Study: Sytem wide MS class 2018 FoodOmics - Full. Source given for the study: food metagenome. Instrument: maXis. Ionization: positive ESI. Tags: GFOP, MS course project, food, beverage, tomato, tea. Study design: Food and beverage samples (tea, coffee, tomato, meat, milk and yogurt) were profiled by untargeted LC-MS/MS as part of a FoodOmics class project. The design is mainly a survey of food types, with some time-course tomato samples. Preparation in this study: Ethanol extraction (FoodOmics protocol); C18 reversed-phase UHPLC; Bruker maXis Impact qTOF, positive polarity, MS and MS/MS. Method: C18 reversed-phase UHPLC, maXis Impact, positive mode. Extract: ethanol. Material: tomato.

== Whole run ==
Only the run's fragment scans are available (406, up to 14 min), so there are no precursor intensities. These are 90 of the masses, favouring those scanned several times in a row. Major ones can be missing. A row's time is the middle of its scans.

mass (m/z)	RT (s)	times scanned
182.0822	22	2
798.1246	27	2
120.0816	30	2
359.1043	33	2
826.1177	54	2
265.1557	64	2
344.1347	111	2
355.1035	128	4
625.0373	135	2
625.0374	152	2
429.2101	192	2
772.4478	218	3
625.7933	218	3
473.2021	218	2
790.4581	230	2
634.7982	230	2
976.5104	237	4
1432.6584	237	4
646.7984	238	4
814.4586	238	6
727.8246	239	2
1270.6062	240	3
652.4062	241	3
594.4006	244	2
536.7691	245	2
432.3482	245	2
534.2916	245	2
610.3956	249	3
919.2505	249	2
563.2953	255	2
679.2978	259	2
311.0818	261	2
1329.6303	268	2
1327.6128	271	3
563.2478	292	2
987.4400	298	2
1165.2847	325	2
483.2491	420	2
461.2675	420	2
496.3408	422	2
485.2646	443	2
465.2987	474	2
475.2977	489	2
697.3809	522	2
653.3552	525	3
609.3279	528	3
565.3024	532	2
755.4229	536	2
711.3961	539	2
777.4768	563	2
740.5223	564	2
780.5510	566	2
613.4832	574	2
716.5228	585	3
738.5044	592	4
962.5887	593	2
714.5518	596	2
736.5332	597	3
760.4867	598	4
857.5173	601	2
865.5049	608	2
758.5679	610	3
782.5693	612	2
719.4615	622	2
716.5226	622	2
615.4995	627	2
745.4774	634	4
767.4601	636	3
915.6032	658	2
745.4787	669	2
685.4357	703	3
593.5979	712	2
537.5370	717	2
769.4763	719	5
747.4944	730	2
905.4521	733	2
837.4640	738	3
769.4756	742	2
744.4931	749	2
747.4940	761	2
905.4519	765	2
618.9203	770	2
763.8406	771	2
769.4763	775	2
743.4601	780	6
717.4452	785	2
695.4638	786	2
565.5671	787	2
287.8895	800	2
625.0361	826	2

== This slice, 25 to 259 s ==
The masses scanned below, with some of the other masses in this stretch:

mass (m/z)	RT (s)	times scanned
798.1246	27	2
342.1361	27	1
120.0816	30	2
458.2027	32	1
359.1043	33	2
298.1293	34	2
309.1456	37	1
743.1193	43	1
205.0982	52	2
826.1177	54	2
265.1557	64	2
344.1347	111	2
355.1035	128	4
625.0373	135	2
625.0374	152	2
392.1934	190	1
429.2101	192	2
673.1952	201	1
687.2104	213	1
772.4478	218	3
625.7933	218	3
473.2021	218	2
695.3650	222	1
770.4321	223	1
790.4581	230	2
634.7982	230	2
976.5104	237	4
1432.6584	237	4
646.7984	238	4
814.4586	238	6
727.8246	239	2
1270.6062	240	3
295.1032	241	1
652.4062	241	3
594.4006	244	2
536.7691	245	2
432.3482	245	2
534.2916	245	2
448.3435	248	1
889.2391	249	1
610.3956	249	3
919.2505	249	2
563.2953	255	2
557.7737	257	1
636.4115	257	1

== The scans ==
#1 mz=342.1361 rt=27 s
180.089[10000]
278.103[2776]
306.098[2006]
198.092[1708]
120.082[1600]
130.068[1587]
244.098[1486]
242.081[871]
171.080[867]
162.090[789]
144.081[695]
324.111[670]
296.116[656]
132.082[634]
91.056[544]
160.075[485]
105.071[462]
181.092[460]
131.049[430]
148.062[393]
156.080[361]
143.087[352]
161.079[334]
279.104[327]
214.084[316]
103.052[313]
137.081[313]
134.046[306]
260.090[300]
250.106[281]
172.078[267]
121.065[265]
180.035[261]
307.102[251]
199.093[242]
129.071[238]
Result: By mass alone: 132.082 C9H10N+, 120.082 C8H10N+, 91.056 C7H7+. Formula: undetermined. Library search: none.

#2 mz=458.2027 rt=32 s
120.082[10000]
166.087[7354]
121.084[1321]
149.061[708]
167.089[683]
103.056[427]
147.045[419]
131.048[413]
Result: Best ion formula, uncertain: C21H32NO10+. Estimated probability 0.87. Class: Carboxylic acids and derivatives.
Peaks: m/z 166.087 C9H12NO2+; m/z 149.061 C9H9O2+; m/z 147.045 C9H7O2+; m/z 120.082 C8H10N+; m/z 103.056 C8H7+

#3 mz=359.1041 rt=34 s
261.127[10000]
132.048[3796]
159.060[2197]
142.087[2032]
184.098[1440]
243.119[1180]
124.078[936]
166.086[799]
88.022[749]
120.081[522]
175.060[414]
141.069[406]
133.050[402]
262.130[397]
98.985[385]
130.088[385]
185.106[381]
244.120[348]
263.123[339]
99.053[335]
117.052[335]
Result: Likely Phosphopantetheine, CC(C)(COP(=O)(O)O)C(O)C(=O)NCCC(=O)NCCS (C11H23N2O7PS, [M+H]+). Estimated probability 0.81.
Chance of each structure for C11H23N2O7PS [M+H]+: Phosphopantetheine, CC(C)(COP(=O)(O)O)C(O)C(=O)NCCC(=O)NCCS: 81%; none of these: 19%
Peaks: m/z 261.127 C11H21N2O3S+ from *CC(C)(C)C(O)C(=O)NCCC(=O)NCCS; m/z 184.098 C9H14NO3+; m/z 166.086 C9H12NO2+; m/z 159.060 C6H11N2OS+; m/z 142.087 C7H12NO2+; m/z 141.069 C4H14O3P+; m/z 132.048 C5H10NOS+ from *CCC(=O)NCCS; m/z 120.081 C8H10N+; m/z 88.022 C3H6NS+

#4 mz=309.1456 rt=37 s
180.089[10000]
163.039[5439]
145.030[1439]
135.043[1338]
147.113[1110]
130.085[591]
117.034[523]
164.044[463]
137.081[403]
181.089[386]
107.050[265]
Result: Tentatively Caffeoyl lysine, NC(CCCCNC(=O)C=Cc1ccc(O)c(O)c1)C(=O)O (C15H20N2O5, [M+H]+). Estimated probability 0.56.
Chance of each structure for C15H20N2O5 [M+H]+: Caffeoyl lysine, NC(CCCCNC(=O)C=Cc1ccc(O)c(O)c1)C(=O)O: 56%; NCCCCC(NC(=O)C=Cc1ccc(O)c(O)c1)C(=O)O (in silico): 8%; none of these: 36%
Peaks: m/z 180.089 C6H14NO5+ loss of C9H7N; m/z 163.039 C9H7O3+ loss of C6H14N2O2; m/z 147.113 C6H15N2O2+ loss of C9H6O3; m/z 145.030 C9H5O2+ loss of C6H16N2O3; m/z 137.081 C5H13O4+ loss of C10H8N2O; m/z 117.034 C8H5O+ loss of C7H16N2O4

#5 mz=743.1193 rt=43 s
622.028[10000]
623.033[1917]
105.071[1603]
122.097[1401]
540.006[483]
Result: By mass alone: 122.097 C8H12N+, 105.071 C8H9+. Formula: undetermined. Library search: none.

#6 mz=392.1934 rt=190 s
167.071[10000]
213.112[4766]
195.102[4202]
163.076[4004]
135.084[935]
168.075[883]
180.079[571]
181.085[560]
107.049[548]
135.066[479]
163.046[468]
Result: Tentatively Dihydrosyringin, COc1cc(CCCO)cc(OC)c1OC1OC(CO)C(O)C(O)C1O or a related isomer (C17H26O9, [M+NH4]+). Estimated probability 0.59.
Peaks: m/z 213.112 C11H17O4+ loss of C6H13NO5; m/z 195.102 C11H15O3+ loss of C6H15NO6; m/z 167.071 C9H11O3+; m/z 163.076 C10H11O2+; m/z 135.066 C5H11O4+; m/z 107.049 C7H7O+

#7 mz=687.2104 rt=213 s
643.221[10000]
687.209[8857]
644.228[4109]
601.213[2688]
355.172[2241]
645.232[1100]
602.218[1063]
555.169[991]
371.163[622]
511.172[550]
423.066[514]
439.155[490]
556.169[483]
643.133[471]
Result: Best ion formula, uncertain: C28H40NaO18+. A better scan would help confirm this. Estimated probability 0.72.
Peaks: m/z 687.209 C28H40NaO18+ (precursor); m/z 643.221 C27H40NaO16+ loss of CO2; m/z 601.213 C25H38NaO15+ loss of C3H2O3; m/z 555.169 C23H32NaO14+ loss of C5H8O4; m/z 511.172 C20H31O15+ loss of C8H9NaO3; m/z 423.066 C11H19O17+

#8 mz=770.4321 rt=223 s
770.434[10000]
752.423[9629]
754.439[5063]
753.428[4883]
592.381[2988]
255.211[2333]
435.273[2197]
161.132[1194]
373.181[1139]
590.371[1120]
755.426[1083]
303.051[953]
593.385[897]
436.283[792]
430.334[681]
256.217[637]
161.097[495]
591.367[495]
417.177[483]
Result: Precursor loses H2O to 752.423, C6H12O6 to 590.371. Formula: undetermined. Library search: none.

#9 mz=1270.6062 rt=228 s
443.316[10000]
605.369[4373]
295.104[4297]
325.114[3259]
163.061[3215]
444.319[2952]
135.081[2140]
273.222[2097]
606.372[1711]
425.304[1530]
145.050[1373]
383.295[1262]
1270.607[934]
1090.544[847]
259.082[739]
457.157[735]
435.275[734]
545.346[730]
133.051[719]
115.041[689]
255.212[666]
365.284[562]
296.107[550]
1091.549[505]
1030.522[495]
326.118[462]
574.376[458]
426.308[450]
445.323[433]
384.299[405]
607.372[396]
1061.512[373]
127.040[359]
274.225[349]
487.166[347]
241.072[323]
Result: The ion is C58H96NO29+. Estimated probability 0.95.
Peaks: m/z 1270.607 C58H96NO29+ (precursor); m/z 1090.544 C52H84NO23+ loss of C6H12O6; m/z 1030.522 C50H80NO21+; m/z 457.157 C17H29O14+; m/z 443.316 C28H43O4+; m/z 435.275 C25H39O6+; m/z 425.304 C28H41O3+; m/z 383.295 C26H39O2+; m/z 365.284 C26H37O+; m/z 325.114 C12H21O10+; m/z 295.104 C11H19O9+; m/z 273.222 C19H29O+; m/z 259.082 C11H15O7+; m/z 255.212 C19H27+; m/z 163.061 C6H11O5+; m/z 145.050 C6H9O4+; m/z 135.081 C9H11O+; m/z 133.051 C5H9O4+; m/z 115.041 C5H7O3+

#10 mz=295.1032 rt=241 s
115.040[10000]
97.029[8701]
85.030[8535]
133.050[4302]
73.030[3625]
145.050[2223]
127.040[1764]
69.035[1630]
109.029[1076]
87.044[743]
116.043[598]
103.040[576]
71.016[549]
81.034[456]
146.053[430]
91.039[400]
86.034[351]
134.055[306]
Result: The ion is C11H19O9+. Estimated probability 1.00.
Peaks: m/z 145.050 C6H9O4+ loss of C5H10O5; m/z 133.050 C5H9O4+ loss of C6H10O5; m/z 127.040 C6H7O3+ loss of C5H12O6; m/z 115.040 C5H7O3+ loss of C6H12O6; m/z 109.029 C6H5O2+; m/z 103.040 C4H7O3+ loss of C7H12O6; m/z 97.029 C5H5O2+ loss of C6H14O7; m/z 87.044 C4H7O2+; m/z 85.030 C4H5O2+; m/z 81.034 C5H5O+; m/z 73.030 C3H5O2+; m/z 69.035 C4H5O+

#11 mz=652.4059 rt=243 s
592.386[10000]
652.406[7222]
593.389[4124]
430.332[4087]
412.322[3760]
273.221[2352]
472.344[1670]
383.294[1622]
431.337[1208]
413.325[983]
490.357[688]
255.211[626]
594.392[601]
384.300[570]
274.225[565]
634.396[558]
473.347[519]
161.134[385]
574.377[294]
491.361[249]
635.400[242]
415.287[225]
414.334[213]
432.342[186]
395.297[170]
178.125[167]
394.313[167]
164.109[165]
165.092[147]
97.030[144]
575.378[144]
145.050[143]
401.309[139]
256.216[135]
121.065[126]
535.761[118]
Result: C35H58NO10+; most likely C35H57NO10 as [M+H]+. No structure assigned. Estimated probability 0.95.
Chance of each structure for C35H57NO10 [M+H]+: CC(=O)OC1CC(CO)CNC12OC1CC3C4CCC5CC(OC6OC(CO)C(O)C(O)C6O)CCC5(C)C4CCC3(C)C1C2C (in silico): 15%; none of these: 85%
Peaks: m/z 652.406 C35H58NO10+ (precursor); m/z 634.396 C35H56NO9+ loss of H2O; m/z 592.386 C33H54NO8+ loss of C2H4O2; m/z 490.357 C29H48NO5+ loss of C6H10O5; m/z 472.344 C29H46NO4+ loss of C6H12O6; m/z 430.332 C27H44NO3+; m/z 412.322 C27H42NO2+; m/z 383.294 C26H39O2+; m/z 273.221 C19H29O+; m/z 255.211 C19H27+

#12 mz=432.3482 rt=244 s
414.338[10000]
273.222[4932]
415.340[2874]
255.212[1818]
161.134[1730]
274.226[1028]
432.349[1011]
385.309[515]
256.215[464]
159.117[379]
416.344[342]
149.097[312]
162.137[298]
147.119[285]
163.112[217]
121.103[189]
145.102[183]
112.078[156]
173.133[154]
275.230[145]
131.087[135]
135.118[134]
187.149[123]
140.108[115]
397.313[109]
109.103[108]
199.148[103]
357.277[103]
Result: Level 3: related to the [M+H]+ ion of 22,26-Imino-5alpha-cholestan-3beta,16beta-diol, CC1CCC(C(C)C2C(O)CC3C4CCC5CC(O)CCC5(C)C4CCC32C)NC1, with +O -H2 (+13.9793 Da). Likely C27H45NO3, observed as [M+H]+. Treat the relationship as a lead only.
Peaks: m/z 432.349 C27H46NO3+ (precursor); m/z 414.338 C27H44NO2+ loss of H2O; m/z 273.222 C19H29O+ loss of C8H17NO2; m/z 255.212 C19H27+ loss of C8H19NO3; m/z 173.133 C13H17+; m/z 161.134 C12H17+; m/z 159.117 C12H15+; m/z 147.119 C11H15+; m/z 140.108 C8H14NO+

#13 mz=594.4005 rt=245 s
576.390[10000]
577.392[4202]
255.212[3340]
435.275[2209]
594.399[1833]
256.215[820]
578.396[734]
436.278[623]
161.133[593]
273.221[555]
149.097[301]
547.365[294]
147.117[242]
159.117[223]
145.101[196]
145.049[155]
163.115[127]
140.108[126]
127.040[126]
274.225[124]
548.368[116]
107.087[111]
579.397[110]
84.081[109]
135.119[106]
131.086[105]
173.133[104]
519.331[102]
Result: C33H56NO8+; most likely C33H55NO8 as [M+H]+. No structure assigned. Estimated probability 0.94.
Chance of each structure for C33H55NO8 [M+H]+: CC1CNC2(OC3CC4C5CCC6CC(OC7OC(CO)C(O)C(O)C7O)CCC6(C)C5CCC4(C)C3C2C)C(O)C1 (in silico): 18%; none of these: 82%
Peaks: m/z 594.399 C33H56NO8+ (precursor); m/z 576.390 C33H54NO7+ loss of H2O; m/z 435.275 C25H39O6+ loss of C8H17NO2; m/z 273.221 C19H29O+; m/z 255.212 C19H27+; m/z 161.133 C12H17+

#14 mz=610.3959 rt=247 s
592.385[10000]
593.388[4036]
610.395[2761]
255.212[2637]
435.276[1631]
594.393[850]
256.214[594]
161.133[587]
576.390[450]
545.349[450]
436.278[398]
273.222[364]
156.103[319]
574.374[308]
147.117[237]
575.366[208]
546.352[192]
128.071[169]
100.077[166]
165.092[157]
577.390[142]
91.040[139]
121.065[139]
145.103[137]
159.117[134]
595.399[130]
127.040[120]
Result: C33H56NO9+; most likely C33H55NO9 as [M+H]+. No structure assigned. Estimated probability 0.95.
Chance of each structure for C33H55NO9 [M+H]+: CC1C2C(CC3C4CCC5CC(OC6OC(CO)C(O)C(O)C6O)CCC5(C)C4CCC32C)OC12NCC(CO)CC2O (in silico): 18%; none of these: 82%
Peaks: m/z 610.395 C33H56NO9+ (precursor); m/z 592.385 C33H54NO8+ loss of H2O; m/z 545.349 C32H49O7+; m/z 435.276 C25H39O6+ loss of C8H17NO3; m/z 255.212 C19H27+; m/z 161.133 C12H17+

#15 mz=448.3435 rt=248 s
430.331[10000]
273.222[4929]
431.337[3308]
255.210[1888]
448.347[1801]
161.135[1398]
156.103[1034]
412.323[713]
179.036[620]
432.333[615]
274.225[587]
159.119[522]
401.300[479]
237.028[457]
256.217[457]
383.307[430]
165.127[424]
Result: The ion is C27H46NO4+. Estimated probability 1.00. Class: Steroids and steroid derivatives.
Peaks: m/z 448.347 C27H46NO4+ (precursor); m/z 430.331 C27H44NO3+ loss of H2O; m/z 412.323 C27H42NO2+ loss of 2 H2O; m/z 273.222 C19H29O+ loss of C8H17NO3; m/z 179.036 C9H7O4+; m/z 165.127 C11H17O+; m/z 159.119 C12H15+; m/z 156.103 C8H14NO2+

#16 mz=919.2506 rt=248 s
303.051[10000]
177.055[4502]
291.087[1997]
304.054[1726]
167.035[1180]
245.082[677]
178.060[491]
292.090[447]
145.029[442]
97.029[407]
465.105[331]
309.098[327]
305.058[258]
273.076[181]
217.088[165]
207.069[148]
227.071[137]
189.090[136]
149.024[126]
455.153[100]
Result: The ion is C42H47O23+. Estimated probability 1.00.
Peaks: m/z 303.051 C15H11O7+; m/z 291.087 C15H15O6+; m/z 245.082 C14H13O4+; m/z 177.055 C10H9O3+; m/z 167.035 C8H7O4+; m/z 145.029 C9H5O2+; m/z 97.029 C5H5O2+

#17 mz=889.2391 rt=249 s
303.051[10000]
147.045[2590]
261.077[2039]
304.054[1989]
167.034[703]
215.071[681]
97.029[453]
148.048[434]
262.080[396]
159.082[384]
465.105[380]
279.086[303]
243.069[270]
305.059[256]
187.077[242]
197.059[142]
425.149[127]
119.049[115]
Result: The ion is C41H45O22+. Estimated probability 0.99. Class: Flavonoids.
Peaks: m/z 303.051 C15H11O7+; m/z 261.077 C14H13O5+; m/z 215.071 C13H11O3+; m/z 167.034 C8H7O4+; m/z 147.045 C9H7O2+; m/z 97.029 C5H5O2+

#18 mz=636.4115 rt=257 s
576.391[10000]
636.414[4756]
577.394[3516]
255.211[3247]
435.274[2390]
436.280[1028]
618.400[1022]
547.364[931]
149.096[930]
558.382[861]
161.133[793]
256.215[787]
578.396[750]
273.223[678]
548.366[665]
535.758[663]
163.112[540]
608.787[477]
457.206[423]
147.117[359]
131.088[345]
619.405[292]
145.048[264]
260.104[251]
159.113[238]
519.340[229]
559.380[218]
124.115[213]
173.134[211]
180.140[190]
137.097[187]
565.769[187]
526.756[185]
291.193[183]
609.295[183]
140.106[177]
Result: C35H58NO9+; most likely C35H57NO9 as [M+H]+. No structure assigned. Estimated probability 0.94.
Chance of each structure for C35H57NO9 [M+H]+: CC(=O)OC1CC(C)CNC12OC1CC3C4CCC5CC(OC6OC(CO)C(O)C(O)C6O)CCC5(C)C4CCC3(C)C1C2C (in silico): 19%; none of these: 81%
Peaks: m/z 636.414 C35H58NO9+ (precursor); m/z 618.400 C35H56NO8+ loss of H2O; m/z 576.391 C33H54NO7+ loss of C2H4O2; m/z 558.382 C33H52NO6+ loss of C2H6O3; m/z 547.364 C32H51O7+ loss of C3H7NO2; m/z 435.274 C25H39O6+; m/z 273.223 C19H29O+; m/z 255.211 C19H27+; m/z 163.112 C11H15O+; m/z 161.133 C12H17+; m/z 149.096 C10H13O+

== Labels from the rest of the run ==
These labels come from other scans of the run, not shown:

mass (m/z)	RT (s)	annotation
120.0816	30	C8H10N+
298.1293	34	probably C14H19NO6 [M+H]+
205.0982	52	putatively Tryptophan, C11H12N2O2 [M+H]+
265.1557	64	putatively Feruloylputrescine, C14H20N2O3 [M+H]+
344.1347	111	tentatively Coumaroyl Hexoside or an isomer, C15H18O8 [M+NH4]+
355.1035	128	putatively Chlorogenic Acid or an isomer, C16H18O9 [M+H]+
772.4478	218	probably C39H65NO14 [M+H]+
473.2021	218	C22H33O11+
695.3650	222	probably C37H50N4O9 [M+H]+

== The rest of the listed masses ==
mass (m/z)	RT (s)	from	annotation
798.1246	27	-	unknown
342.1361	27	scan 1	unknown
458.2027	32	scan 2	tentatively C21H32NO10+
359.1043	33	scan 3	likely Phosphopantetheine, C11H23N2O7PS [M+H]+
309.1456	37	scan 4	tentatively Caffeoyl lysine, C15H20N2O5 [M+H]+
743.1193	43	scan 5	unknown
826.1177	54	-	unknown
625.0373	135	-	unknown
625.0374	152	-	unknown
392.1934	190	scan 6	tentatively Dihydrosyringin or an isomer, C17H26O9 [M+NH4]+
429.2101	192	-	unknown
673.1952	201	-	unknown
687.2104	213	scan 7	tentatively C28H40NaO18+
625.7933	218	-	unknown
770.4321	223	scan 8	unknown
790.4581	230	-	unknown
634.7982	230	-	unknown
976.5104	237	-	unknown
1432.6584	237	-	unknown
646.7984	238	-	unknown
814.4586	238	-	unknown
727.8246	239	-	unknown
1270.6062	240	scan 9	C58H96NO29+
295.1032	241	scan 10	C11H19O9+
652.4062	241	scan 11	probably C35H57NO10 [M+H]+
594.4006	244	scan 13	probably C33H55NO8 [M+H]+
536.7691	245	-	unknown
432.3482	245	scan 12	probably C27H45NO3 [M+H]+
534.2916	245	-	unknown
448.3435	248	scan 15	C27H46NO4+
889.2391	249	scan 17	C41H45O22+
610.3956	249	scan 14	probably C33H55NO9 [M+H]+
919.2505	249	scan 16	C42H47O23+
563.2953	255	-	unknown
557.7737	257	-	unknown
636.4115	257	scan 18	probably C35H57NO9 [M+H]+